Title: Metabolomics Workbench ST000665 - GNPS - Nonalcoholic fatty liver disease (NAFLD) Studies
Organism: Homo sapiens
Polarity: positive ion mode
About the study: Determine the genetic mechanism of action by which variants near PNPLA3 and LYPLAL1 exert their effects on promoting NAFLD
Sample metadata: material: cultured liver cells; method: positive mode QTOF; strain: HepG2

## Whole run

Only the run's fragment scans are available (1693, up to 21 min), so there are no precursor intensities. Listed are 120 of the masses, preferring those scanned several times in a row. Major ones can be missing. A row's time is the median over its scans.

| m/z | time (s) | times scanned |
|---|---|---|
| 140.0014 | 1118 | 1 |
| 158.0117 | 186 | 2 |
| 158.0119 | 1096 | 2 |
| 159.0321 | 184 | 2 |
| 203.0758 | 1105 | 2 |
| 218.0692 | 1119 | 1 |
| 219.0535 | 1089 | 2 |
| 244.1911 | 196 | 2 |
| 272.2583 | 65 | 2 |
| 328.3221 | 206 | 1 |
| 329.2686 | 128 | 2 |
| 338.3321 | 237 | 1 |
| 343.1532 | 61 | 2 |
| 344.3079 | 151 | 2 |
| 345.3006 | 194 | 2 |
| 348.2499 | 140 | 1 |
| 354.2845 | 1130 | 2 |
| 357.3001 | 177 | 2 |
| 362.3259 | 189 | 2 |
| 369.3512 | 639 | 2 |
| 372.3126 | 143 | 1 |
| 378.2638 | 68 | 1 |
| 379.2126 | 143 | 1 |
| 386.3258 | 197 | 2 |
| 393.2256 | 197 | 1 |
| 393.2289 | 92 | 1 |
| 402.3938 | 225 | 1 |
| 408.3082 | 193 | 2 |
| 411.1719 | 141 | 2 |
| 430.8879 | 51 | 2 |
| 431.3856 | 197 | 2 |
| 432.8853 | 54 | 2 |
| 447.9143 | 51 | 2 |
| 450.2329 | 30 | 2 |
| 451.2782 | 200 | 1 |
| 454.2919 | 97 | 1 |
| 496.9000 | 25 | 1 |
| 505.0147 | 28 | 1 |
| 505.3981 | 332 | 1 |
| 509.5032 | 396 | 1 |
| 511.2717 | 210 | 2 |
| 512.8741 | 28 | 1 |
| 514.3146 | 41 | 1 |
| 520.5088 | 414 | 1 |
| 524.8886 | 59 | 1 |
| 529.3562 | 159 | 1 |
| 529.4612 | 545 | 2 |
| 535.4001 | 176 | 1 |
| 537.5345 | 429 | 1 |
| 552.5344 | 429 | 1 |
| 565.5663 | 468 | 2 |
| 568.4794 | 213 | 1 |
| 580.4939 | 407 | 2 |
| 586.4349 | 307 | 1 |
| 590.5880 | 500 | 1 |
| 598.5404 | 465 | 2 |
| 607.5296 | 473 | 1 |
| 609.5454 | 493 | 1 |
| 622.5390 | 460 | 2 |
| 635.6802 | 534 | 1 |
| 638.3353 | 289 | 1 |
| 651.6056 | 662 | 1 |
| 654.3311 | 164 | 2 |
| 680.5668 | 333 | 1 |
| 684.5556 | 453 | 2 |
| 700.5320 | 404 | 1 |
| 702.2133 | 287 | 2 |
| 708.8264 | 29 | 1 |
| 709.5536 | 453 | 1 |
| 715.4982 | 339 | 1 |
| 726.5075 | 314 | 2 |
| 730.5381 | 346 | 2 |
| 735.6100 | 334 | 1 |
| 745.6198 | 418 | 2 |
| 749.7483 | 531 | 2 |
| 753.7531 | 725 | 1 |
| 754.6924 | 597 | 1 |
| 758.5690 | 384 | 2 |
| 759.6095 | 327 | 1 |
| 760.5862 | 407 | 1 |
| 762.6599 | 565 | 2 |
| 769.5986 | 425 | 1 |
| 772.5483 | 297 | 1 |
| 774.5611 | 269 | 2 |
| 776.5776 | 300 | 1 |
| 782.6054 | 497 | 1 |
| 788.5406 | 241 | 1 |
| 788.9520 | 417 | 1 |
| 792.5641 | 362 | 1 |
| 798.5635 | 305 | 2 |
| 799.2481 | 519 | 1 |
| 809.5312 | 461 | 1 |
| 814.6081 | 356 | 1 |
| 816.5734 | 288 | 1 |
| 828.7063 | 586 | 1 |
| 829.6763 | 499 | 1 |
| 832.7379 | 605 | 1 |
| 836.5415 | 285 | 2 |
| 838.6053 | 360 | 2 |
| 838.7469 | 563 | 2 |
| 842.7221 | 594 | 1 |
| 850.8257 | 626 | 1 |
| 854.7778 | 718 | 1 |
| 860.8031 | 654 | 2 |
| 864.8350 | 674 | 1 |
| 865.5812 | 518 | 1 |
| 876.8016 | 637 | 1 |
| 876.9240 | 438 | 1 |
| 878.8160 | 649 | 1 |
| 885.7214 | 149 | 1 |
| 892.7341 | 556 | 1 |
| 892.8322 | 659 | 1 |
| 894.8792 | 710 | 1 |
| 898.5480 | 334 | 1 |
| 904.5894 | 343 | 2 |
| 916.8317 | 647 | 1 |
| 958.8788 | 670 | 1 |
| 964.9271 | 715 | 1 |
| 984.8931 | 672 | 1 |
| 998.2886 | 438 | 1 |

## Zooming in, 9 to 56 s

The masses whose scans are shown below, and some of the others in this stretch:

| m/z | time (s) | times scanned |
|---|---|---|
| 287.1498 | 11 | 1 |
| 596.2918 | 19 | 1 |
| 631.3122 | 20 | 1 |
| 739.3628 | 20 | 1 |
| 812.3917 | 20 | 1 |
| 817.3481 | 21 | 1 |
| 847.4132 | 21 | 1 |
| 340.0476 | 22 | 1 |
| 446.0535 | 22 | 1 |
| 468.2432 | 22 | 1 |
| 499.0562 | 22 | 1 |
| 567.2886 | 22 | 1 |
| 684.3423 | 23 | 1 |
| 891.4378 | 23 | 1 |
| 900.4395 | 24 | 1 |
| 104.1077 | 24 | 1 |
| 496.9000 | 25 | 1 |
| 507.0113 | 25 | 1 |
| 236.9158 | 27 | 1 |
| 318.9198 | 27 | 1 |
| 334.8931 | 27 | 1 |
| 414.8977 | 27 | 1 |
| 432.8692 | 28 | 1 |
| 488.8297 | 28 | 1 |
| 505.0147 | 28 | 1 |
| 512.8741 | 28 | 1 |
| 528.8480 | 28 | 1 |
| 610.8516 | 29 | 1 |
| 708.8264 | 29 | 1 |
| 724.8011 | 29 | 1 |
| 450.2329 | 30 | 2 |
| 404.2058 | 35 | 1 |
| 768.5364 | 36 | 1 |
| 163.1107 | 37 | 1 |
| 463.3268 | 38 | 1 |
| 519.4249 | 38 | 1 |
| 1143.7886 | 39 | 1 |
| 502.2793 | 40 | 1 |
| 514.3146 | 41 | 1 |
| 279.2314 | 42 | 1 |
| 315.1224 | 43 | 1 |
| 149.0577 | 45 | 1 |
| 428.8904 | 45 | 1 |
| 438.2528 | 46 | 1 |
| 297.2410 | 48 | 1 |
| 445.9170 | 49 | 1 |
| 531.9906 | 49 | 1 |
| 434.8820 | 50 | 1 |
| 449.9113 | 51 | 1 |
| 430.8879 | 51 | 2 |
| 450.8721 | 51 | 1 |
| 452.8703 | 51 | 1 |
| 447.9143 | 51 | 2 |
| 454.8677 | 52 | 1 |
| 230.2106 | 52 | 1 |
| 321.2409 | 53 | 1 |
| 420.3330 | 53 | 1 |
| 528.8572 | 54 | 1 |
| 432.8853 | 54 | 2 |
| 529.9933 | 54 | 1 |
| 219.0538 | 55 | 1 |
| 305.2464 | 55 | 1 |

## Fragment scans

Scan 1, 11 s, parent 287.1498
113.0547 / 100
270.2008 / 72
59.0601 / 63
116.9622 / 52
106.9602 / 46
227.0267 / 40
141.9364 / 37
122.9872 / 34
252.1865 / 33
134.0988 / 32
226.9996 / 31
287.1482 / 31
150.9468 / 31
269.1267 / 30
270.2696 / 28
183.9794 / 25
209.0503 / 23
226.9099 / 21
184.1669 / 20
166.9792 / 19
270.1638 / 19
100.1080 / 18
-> Small ions: 59.0601 C2H7N2+.

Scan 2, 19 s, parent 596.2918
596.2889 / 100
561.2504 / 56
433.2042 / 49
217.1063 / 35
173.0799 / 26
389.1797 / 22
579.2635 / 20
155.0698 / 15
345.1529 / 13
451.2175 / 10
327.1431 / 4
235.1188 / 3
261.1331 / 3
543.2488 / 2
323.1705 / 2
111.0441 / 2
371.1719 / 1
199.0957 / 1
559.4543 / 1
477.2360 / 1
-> Ion formula probably C26H46NO14+.

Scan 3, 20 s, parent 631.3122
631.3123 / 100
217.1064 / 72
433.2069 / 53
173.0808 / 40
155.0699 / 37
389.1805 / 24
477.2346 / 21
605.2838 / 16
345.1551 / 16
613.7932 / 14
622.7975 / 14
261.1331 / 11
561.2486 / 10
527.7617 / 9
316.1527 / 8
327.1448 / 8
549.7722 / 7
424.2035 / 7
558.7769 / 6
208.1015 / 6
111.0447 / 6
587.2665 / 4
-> Small ions: 111.0447 C6H7O2+. Formula candidates: C34H47O11+, score 0.21.

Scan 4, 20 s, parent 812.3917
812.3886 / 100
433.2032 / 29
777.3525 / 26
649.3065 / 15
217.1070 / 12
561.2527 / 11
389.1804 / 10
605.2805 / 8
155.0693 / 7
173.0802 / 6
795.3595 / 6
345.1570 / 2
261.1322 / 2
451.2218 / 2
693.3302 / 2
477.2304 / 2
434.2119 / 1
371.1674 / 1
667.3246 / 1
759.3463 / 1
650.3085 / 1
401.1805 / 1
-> Likely formula C36H58O19 ([M+NH4]+, ion C36H62NO19+).
Possible structures for C36H58O19 [M+NH4]+ (probability):
  22% O=C(O)CCCCC(=O)OCCOCCOC(=O)CCCCC(=O)OCCOCCOC(=O)CCCCC(=O)OCCOCCOC(=O)CCCCC(=O)O (in silico)
  78% something else
Assigned peaks:
  173.0802: C8H13O4+
  217.1070: C10H17O5+
  261.1322: C12H21O6+
  389.1804: C18H29O9+
  433.2032: C27H29O5+
  434.2119: C30H28NO2+
  561.2527: C26H41O13+
  605.2805: C28H45O14+
  649.3065: C30H49O15+
  693.3302: C32H53O16+
  759.3463: C36H55O17+
  777.3525: C36H57O18+
  812.3886: C36H62NO19+ precursor

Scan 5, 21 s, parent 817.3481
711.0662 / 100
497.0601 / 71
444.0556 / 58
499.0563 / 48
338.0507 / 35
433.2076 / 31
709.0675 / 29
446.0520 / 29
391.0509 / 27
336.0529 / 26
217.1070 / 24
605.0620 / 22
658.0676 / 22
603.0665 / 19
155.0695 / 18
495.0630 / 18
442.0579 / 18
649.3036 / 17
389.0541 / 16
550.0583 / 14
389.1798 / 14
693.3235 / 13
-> Comes out with scan 4, and the two masses fit one molecule, C36H58O19, as [M+NH4]+ there and [M+Na]+ here. So this ion is probably C36H58NaO19+.
Assigned peaks:
  155.0695: C8H11O3+
  217.1070: C10H17O5+
  338.0507: C11H14O12+•
  389.0541: C9H18NaO15+
  693.3235: C28H53O19+

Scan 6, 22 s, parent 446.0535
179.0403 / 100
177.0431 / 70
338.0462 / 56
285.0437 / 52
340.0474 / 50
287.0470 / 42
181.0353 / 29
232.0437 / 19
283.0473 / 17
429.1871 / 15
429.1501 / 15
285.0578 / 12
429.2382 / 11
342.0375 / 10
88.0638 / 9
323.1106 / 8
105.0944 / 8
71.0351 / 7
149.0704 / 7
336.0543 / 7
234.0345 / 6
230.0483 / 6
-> Formula candidates: C12H20N3O11S2+, score 0.10.

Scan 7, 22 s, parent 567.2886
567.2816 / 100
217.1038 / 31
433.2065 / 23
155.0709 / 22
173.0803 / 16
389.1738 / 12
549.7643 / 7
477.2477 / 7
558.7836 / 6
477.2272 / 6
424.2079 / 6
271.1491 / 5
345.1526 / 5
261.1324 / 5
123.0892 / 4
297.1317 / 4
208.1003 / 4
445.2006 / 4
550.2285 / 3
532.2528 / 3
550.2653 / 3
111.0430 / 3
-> Mass differences fit NH3 to 550.2653, H2O + NH3 to 532.2528. Small ions: 155.0709 C8H11O3+.

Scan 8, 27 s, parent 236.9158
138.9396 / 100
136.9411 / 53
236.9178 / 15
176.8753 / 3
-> Reads as inorganic or metal-containing ion.

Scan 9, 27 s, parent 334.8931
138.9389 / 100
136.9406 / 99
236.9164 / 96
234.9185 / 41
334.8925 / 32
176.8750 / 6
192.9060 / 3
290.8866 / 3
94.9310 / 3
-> Reads as inorganic or metal-containing ion.

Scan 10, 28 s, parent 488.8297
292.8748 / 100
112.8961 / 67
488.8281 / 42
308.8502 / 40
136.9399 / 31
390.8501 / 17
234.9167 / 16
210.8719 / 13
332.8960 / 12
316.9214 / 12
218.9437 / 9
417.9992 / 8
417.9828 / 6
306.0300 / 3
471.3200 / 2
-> Reads as inorganic or metal-containing ion.

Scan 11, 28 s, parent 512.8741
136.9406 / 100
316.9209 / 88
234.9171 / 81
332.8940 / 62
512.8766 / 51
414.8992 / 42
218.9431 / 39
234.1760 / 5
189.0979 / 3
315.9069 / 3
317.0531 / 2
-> Reads as inorganic or metal-containing ion.

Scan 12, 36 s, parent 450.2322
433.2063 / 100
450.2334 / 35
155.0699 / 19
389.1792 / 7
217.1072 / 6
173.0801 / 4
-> [M+NH4]+ of C20H32O10, probably 1,4,7,14,17,20-hexaoxacyclohexacosane-8,13,21,26-tetrone, O=C1CCCCC(=O)OCCOCCOC(=O)CCCCC(=O)OCCOCCO1. Class: Carboxylic acids and derivatives.
Possible structures for C20H32O10 [M+NH4]+ (probability):
  74% 1,4,7,14,17,20-hexaoxacyclohexacosane-8,13,21,26-tetrone, O=C1CCCCC(=O)OCCOCCOC(=O)CCCCC(=O)OCCOCCO1
  26% something else
Assigned peaks:
  155.0699: C8H11O3+
  173.0801: C8H13O4+
  217.1072: C10H17O5+
  389.1792: C18H29O9+
  433.2063: C20H33O10+
  450.2334: C20H36NO10+ precursor

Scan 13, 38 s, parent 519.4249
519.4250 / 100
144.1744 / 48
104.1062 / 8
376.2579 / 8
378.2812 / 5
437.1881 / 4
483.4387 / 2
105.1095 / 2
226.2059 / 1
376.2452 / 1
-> Small ions: 144.1744 C9H22N+, 104.1062 C5H14NO+. Commonly read as 104.1062 (choline), though other structures fit.

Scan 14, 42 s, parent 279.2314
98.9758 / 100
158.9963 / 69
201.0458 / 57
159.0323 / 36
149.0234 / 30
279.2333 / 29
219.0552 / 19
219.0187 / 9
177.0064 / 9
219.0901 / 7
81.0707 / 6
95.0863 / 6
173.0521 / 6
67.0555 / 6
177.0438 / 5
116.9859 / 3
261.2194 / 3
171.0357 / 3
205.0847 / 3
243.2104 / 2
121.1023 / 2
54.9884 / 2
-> Small ions: 95.0863 C7H11+, 81.0707 C6H9+.

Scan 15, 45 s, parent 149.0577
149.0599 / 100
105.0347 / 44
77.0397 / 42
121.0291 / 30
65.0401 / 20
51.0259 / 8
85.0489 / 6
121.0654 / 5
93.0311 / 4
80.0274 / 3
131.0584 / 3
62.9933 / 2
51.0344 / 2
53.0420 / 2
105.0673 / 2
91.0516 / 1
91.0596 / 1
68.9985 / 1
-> Small ions: 77.0397 C6H5+.

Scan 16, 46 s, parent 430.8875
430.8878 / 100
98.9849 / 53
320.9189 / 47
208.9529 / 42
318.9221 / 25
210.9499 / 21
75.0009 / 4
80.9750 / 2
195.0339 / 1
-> Ion formula probably C9H16Cl6O4P+. The selected precursor is its M+2 isotope peak.

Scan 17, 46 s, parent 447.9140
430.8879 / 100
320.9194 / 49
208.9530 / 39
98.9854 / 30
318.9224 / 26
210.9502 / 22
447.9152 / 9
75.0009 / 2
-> Reads as inorganic or metal-containing ion.

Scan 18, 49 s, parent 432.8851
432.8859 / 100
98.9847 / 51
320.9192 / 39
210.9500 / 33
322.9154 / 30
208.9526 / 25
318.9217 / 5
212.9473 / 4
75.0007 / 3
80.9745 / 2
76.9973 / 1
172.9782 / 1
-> Reads as inorganic or metal-containing ion.

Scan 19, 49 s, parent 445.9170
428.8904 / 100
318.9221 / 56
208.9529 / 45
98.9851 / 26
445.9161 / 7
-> [M+NH4]+ of C9H15Cl6O4P, probably Tris(1,3-dichloro-2-propyl) phosphate, O=P(OC(CCl)CCl)(OC(CCl)CCl)OC(CCl)CCl. Class: Organic phosphoric acids and derivatives.
Possible structures for C9H15Cl6O4P [M+NH4]+ (probability):
  74% Tris(1,3-dichloro-2-propyl) phosphate, O=P(OC(CCl)CCl)(OC(CCl)CCl)OC(CCl)CCl
  7% tris(2,3-dichloropropyl) phosphate, O=P(OCC(Cl)CCl)(OCC(Cl)CCl)OCC(Cl)CCl
  19% something else
Assigned peaks:
  208.9529: C3H8Cl2O4P+
  428.8904: C9H16Cl6O4P+
  445.9161: C9H19Cl6NO4P+ precursor

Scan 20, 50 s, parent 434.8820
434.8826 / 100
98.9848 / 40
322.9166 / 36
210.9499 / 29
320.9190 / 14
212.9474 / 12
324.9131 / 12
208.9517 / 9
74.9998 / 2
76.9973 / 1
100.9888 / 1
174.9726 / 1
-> Reads as inorganic or metal-containing ion.

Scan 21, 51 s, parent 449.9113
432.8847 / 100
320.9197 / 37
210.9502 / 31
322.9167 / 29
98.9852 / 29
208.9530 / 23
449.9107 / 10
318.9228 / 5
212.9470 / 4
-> Reads as inorganic or metal-containing ion.

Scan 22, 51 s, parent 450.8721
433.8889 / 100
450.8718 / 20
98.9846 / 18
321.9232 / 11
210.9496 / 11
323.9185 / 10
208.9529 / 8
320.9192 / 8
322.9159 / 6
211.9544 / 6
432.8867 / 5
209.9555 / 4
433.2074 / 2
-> Comes out with scan 19, and the two masses fit one molecule, C9H15Cl6O4P, as [M+NH4]+ there and [M+Na]+ here. So this ion is probably C9H15Cl6NaO4P+.

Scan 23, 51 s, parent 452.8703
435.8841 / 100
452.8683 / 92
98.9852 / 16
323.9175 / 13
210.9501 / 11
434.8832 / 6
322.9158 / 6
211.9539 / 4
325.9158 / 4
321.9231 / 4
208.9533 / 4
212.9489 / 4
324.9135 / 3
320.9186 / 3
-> Reads as inorganic or metal-containing ion.

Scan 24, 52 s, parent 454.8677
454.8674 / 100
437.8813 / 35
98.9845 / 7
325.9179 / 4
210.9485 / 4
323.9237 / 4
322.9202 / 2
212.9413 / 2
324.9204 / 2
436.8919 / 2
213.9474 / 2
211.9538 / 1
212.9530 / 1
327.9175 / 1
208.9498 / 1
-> Reads as inorganic or metal-containing ion.

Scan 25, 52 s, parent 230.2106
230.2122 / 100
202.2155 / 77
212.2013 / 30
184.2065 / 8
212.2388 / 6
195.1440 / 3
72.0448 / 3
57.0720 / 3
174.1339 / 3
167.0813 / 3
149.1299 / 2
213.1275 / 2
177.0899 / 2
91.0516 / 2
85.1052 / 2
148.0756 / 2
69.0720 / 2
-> Ion formula probably C13H28NO2+. The call may need more than this one scan.

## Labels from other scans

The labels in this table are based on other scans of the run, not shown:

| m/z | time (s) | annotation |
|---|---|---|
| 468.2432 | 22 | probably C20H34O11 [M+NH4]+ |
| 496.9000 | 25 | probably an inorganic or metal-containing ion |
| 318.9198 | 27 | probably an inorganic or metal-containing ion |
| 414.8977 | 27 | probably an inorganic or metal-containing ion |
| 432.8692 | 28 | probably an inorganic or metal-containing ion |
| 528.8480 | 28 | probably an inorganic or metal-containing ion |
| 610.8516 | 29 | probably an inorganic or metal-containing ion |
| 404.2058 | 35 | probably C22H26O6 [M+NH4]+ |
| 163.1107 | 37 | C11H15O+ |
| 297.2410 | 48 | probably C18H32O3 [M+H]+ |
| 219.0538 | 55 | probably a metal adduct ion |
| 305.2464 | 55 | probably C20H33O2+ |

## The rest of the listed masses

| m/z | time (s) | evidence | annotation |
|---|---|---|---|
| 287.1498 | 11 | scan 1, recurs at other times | unlabelled (perhaps background, or a peak's tail) |
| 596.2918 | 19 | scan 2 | tentatively C26H46NO14+ |
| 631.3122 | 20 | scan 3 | unlabelled |
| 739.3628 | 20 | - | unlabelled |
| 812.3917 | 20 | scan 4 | probably C36H58O19 [M+NH4]+ |
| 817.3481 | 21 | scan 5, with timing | probably [M+Na]+ of the molecule that gives 812.3917 (C36H58O19) |
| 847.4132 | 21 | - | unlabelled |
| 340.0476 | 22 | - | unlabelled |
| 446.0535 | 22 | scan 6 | unlabelled |
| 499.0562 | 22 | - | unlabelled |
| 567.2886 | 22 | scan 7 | unlabelled |
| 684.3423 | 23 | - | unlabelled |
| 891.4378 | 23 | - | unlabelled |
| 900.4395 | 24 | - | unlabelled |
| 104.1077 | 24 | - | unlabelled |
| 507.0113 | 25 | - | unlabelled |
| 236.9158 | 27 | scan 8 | probably an inorganic or metal-containing ion |
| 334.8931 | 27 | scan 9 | probably an inorganic or metal-containing ion |
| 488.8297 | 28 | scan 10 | probably an inorganic or metal-containing ion |
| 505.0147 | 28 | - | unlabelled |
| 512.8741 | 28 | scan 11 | probably an inorganic or metal-containing ion |
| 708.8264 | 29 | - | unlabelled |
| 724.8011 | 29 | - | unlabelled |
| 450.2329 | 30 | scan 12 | likely 1,4,7,14,17,20-hexaoxacyclohexacosane-8,13,21,26-tetrone, C20H32O10 [M+NH4]+, usually a lab contaminant |
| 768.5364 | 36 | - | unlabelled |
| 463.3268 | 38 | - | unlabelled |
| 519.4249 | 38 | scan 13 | unlabelled |
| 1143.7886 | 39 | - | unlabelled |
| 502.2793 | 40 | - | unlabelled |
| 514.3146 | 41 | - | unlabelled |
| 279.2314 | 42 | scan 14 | unlabelled |
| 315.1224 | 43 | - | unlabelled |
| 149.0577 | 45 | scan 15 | unlabelled |
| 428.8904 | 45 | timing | probably [M+H]+ of the molecule that gives 445.9170 (likely Tris(1,3-dichloro-2-propyl) phosphate), usually a lab contaminant |
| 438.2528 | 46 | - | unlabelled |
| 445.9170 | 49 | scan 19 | likely Tris(1,3-dichloro-2-propyl) phosphate, C9H15Cl6O4P [M+NH4]+, usually a lab contaminant |
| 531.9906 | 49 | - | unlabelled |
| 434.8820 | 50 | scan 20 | probably an inorganic or metal-containing ion |
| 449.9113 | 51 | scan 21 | probably an inorganic or metal-containing ion |
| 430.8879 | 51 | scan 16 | perhaps an isotope peak of C9H16Cl6O4P+ |
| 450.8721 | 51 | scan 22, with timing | probably [M+Na]+ of the molecule that gives 445.9170 (likely Tris(1,3-dichloro-2-propyl) phosphate), usually a lab contaminant |
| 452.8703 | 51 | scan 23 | probably an inorganic or metal-containing ion |
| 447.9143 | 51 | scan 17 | probably an inorganic or metal-containing ion |
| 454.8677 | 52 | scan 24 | probably an inorganic or metal-containing ion |
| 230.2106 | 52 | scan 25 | tentatively C13H28NO2+ |
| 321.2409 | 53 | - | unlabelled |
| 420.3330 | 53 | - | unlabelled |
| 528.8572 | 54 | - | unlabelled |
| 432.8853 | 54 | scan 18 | probably an inorganic or metal-containing ion |
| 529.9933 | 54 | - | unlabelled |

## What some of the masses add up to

- At 20 s, 2 masses probably come from one molecule, C36H58O19: 812.3917 [M+NH4]+ and 817.3481 [M+Na]+.
- At 49 s, 3 masses probably come from one molecule, likely Tris(1,3-dichloro-2-propyl) phosphate (C9H15Cl6O4P), usually a lab contaminant: 445.9170 [M+NH4]+, 428.8904 [M+H]+ and 450.8721 [M+Na]+.